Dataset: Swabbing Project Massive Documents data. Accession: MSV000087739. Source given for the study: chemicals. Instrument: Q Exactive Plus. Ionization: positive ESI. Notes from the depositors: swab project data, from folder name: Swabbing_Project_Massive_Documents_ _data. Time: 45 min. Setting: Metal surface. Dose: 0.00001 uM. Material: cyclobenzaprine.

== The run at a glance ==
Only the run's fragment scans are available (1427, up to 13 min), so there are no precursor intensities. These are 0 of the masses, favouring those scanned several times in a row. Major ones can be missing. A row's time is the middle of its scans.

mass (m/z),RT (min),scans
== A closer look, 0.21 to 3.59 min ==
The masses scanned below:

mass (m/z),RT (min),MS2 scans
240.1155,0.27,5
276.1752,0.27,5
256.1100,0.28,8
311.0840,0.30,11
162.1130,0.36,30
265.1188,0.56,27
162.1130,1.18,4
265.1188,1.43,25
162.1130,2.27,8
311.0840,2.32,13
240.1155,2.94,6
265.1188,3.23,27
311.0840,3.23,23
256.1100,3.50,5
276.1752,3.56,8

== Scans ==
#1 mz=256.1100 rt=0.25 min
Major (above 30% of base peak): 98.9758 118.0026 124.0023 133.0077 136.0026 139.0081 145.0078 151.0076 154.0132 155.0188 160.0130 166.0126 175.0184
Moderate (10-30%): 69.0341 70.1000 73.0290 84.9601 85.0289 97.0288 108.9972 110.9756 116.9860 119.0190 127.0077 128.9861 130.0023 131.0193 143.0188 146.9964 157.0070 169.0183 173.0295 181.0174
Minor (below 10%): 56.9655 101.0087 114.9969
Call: Reads as inorganic or metal-containing ion. A better scan would help confirm this.

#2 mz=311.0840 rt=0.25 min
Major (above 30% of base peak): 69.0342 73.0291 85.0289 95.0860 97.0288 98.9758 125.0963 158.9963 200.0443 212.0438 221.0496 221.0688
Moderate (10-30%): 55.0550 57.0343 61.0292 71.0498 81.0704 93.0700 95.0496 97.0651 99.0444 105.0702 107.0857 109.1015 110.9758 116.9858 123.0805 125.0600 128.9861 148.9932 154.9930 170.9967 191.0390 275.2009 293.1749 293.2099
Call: Probably not a sample metabolite as such: calcium adduct ion, CaC10H23O6S+.

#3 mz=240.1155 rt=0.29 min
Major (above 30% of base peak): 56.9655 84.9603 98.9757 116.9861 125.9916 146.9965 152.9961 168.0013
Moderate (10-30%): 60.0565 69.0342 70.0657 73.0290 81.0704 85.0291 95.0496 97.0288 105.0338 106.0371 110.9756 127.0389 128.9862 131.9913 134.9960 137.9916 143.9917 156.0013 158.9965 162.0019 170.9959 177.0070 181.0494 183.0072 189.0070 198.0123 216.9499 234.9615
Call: Reads as metal adduct ion.

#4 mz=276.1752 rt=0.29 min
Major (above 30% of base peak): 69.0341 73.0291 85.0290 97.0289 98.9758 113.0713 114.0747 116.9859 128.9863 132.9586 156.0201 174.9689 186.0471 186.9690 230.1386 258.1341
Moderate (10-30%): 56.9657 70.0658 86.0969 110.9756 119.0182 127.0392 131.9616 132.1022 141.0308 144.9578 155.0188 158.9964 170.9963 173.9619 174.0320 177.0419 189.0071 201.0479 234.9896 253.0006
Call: Reads as inorganic or metal-containing ion. A better scan would help confirm this.

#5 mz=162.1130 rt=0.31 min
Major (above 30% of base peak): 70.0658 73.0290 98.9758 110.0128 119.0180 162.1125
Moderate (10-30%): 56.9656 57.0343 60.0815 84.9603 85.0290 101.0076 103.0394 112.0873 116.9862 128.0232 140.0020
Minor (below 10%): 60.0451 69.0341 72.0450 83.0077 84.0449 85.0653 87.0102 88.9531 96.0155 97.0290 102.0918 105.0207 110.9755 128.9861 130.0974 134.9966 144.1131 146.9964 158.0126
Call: Ion formula C7H16NO3+; adduct and structure open.

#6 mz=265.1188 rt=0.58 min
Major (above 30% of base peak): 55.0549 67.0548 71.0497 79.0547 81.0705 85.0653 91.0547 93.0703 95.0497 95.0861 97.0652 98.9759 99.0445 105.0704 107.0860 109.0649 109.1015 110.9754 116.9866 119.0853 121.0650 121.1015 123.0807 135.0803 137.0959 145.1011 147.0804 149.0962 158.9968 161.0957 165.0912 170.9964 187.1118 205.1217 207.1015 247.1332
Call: Ion formula C13H17N2O4+; adduct and structure open. A better scan would help confirm this.
Annotated peaks: 55.0549 C4H7+; 67.0548 C5H7+; 71.0497 C4H7O+; 79.0547 C6H7+; 81.0705 C6H9+; 85.0653 C5H9O+; 91.0547 C7H7+; 93.0703 C7H9+; 95.0497 C6H7O+; 95.0861 C7H11+; 97.0652 C6H9O+; 99.0445 C5H7O2+; 105.0704 C8H9+; 107.0860 C8H11+; 109.0649 C7H9O+; 109.1015 C8H13+; 119.0853 C9H11+; 121.0650 C8H9O+; 121.1015 C9H13+; 123.0807 C8H11O+; 135.0803 C9H11O+; 137.0959 C9H13O+; 145.1011 C11H13+; 147.0804 C10H11O+; 149.0962 C10H13O+; 161.0957 C11H13O+; 165.0912 C10H13O2+; 207.1015 C12H15O3+

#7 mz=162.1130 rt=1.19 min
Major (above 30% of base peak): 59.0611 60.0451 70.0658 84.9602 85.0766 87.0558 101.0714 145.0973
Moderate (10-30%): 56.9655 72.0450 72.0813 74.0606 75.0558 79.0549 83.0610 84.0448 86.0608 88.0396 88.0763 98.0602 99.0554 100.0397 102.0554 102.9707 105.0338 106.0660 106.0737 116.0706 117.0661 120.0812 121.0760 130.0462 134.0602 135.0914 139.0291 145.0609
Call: Ion formula C7H16NO3+; adduct and structure open. Much of the strong signal is not assigned to this ion.

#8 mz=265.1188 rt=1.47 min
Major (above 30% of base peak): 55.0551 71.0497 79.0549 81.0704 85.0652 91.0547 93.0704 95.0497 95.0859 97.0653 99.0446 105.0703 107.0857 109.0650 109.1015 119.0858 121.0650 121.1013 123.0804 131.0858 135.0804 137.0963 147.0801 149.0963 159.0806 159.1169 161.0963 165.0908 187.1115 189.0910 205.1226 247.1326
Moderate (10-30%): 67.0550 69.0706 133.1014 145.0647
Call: Ion formula C13H17N2O4+; adduct and structure open. A better scan would help confirm this.
Annotated peaks: 55.0551 C4H7+; 67.0550 C5H7+; 69.0706 C5H9+; 71.0497 C4H7O+; 79.0549 C6H7+; 81.0704 C6H9+; 85.0652 C5H9O+; 91.0547 C7H7+; 93.0704 C7H9+; 95.0497 C6H7O+; 95.0859 C7H11+; 97.0653 C6H9O+; 99.0446 C5H7O2+; 105.0703 C8H9+; 107.0857 C8H11+; 109.0650 C7H9O+; 109.1015 C8H13+; 119.0858 C9H11+; 121.0650 C8H9O+; 121.1013 C9H13+; 123.0804 C8H11O+; 131.0858 C10H11+; 133.1014 C10H13+; 135.0804 C9H11O+; 137.0963 C9H13O+; 145.0647 C10H9O+; 147.0801 C10H11O+; 149.0963 C10H13O+; 159.0806 C11H11O+; 159.1169 C12H15+; 161.0963 C11H13O+; 165.0908 C10H13O2+; 189.0910 C12H13O2+

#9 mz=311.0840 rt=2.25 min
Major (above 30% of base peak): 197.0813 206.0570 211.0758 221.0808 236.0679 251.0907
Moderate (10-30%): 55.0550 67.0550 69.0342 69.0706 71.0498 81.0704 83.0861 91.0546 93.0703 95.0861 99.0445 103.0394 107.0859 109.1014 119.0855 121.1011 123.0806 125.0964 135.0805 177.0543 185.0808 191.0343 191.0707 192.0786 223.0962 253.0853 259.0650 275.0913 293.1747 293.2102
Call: Probably not a sample metabolite as such: calcium adduct ion, CaC16H17NO3+. A better scan would help confirm this.

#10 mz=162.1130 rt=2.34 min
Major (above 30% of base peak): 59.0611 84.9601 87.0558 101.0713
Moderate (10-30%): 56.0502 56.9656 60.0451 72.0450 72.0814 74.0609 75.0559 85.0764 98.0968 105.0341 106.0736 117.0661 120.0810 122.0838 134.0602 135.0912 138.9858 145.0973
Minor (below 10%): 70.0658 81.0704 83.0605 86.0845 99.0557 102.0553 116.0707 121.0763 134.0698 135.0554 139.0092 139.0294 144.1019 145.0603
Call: Ion formula C7H16NO3+; adduct and structure open. Much of the strong signal is not assigned to this ion.

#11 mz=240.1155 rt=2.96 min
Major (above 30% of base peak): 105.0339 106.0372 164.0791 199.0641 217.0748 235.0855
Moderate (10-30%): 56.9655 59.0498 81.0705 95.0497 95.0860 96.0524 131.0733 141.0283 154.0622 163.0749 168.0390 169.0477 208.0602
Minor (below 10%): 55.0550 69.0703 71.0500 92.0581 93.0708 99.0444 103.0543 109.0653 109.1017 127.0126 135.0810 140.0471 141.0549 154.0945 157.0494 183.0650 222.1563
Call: Low-mass fragments fit 109.1017 C8H13+, 103.0543 C8H7+, 95.0860 C7H11+, 95.0497 C6H7O+, 93.0708 C7H9+, 81.0705 C6H9+, 71.0500 C4H7O+, 69.0703 C5H9+, 59.0498 C3H7O+, 55.0550 C4H7+.

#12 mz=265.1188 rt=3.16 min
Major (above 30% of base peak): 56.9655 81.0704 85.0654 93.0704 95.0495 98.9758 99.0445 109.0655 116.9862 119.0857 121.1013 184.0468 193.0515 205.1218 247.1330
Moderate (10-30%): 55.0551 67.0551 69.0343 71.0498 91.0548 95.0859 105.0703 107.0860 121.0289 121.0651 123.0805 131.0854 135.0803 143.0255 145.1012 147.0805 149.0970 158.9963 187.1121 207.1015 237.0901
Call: Ion formula C13H17N2O4+; adduct and structure open. A better scan would help confirm this.
Annotated peaks: 55.0551 C4H7+; 67.0551 C5H7+; 69.0343 C4H5O+; 71.0498 C4H7O+; 81.0704 C6H9+; 85.0654 C5H9O+; 91.0548 C7H7+; 93.0704 C7H9+; 95.0495 C6H7O+; 95.0859 C7H11+; 99.0445 C5H7O2+; 105.0703 C8H9+; 107.0860 C8H11+; 109.0655 C7H9O+; 119.0857 C9H11+; 121.0289 C7H5O2+; 121.0651 C8H9O+; 121.1013 C9H13+; 123.0805 C8H11O+; 131.0854 C10H11+; 135.0803 C9H11O+; 145.1012 C11H13+; 147.0805 C10H11O+; 149.0970 C10H13O+; 184.0468 C7H8N2O4+•; 193.0515 C13H7NO+•; 207.1015 C12H15O3+

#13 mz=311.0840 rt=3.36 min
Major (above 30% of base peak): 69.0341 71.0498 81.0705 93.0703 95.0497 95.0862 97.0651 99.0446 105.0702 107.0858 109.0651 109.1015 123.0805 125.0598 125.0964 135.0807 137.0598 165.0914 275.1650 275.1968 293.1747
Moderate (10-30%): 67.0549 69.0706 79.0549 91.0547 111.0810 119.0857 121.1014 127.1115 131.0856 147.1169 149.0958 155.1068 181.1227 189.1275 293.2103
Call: Ranked ion formulas (unconfirmed): C19H16ClO2+, score 0.37; C18H16O3P+, score 0.33. Low-mass fragments fit 131.0856 C10H11+, 119.0857 C9H11+, 109.1015 C8H13+, 107.0858 C8H11+, 105.0702 C8H9+, 99.0446 C5H7O2+, 95.0862 C7H11+, 93.0703 C7H9+, 91.0547 C7H7+, 81.0705 C6H9+, 79.0549 C6H7+, 71.0498 C4H7O+, 69.0706 C5H9+, 69.0341 C4H5O+, 67.0549 C5H7+.

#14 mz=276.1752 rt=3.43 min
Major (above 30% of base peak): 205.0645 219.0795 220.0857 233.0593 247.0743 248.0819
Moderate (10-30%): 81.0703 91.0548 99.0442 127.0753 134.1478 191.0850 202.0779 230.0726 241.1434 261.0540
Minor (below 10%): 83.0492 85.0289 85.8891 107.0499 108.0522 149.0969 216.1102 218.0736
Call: Low-mass fragments fit 91.0548 C7H7+, 85.0289 C4H5O2+, 81.0703 C6H9+.

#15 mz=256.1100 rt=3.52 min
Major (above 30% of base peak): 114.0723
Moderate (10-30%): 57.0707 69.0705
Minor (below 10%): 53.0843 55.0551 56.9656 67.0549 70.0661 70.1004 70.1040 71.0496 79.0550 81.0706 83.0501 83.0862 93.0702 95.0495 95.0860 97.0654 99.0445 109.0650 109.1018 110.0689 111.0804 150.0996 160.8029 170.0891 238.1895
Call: Ion formula probably C13H19ClNO2+. This spectrum alone may not be enough to confirm it. Much of the strong signal is not assigned to this ion.

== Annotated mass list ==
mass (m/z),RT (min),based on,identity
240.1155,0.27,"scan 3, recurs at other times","probably a metal adduct ion (perhaps background, or a peak's tail)"
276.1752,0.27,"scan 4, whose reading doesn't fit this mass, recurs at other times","unlabelled (perhaps background, or a peak's tail)"
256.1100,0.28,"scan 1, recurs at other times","probably an inorganic or metal-containing ion (perhaps background, or a peak's tail)"
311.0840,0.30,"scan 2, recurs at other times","probably a calcium adduct ion (perhaps background, or a peak's tail)"
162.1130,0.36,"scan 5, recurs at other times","probably C7H16NO3+ (perhaps background, or a peak's tail)"
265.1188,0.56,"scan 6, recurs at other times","probably C13H17N2O4+ (perhaps background, or a peak's tail)"
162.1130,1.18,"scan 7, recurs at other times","probably C7H16NO3+ (the spectrum may be mixed) (perhaps background, or a peak's tail)"
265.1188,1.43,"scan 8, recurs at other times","probably C13H17N2O4+ (perhaps background, or a peak's tail)"
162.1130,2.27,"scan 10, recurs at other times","probably C7H16NO3+ (the spectrum may be mixed) (perhaps background, or a peak's tail)"
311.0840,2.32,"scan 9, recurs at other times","probably a calcium adduct ion (perhaps background, or a peak's tail)"
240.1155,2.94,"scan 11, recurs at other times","unlabelled (perhaps background, or a peak's tail)"
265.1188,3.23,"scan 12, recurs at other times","probably C13H17N2O4+ (perhaps background, or a peak's tail)"
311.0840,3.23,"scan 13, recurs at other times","unlabelled (perhaps background, or a peak's tail)"
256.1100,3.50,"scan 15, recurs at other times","tentatively C13H19ClNO2+ (the spectrum may be mixed) (perhaps background, or a peak's tail)"
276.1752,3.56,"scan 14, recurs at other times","unlabelled (perhaps background, or a peak's tail)"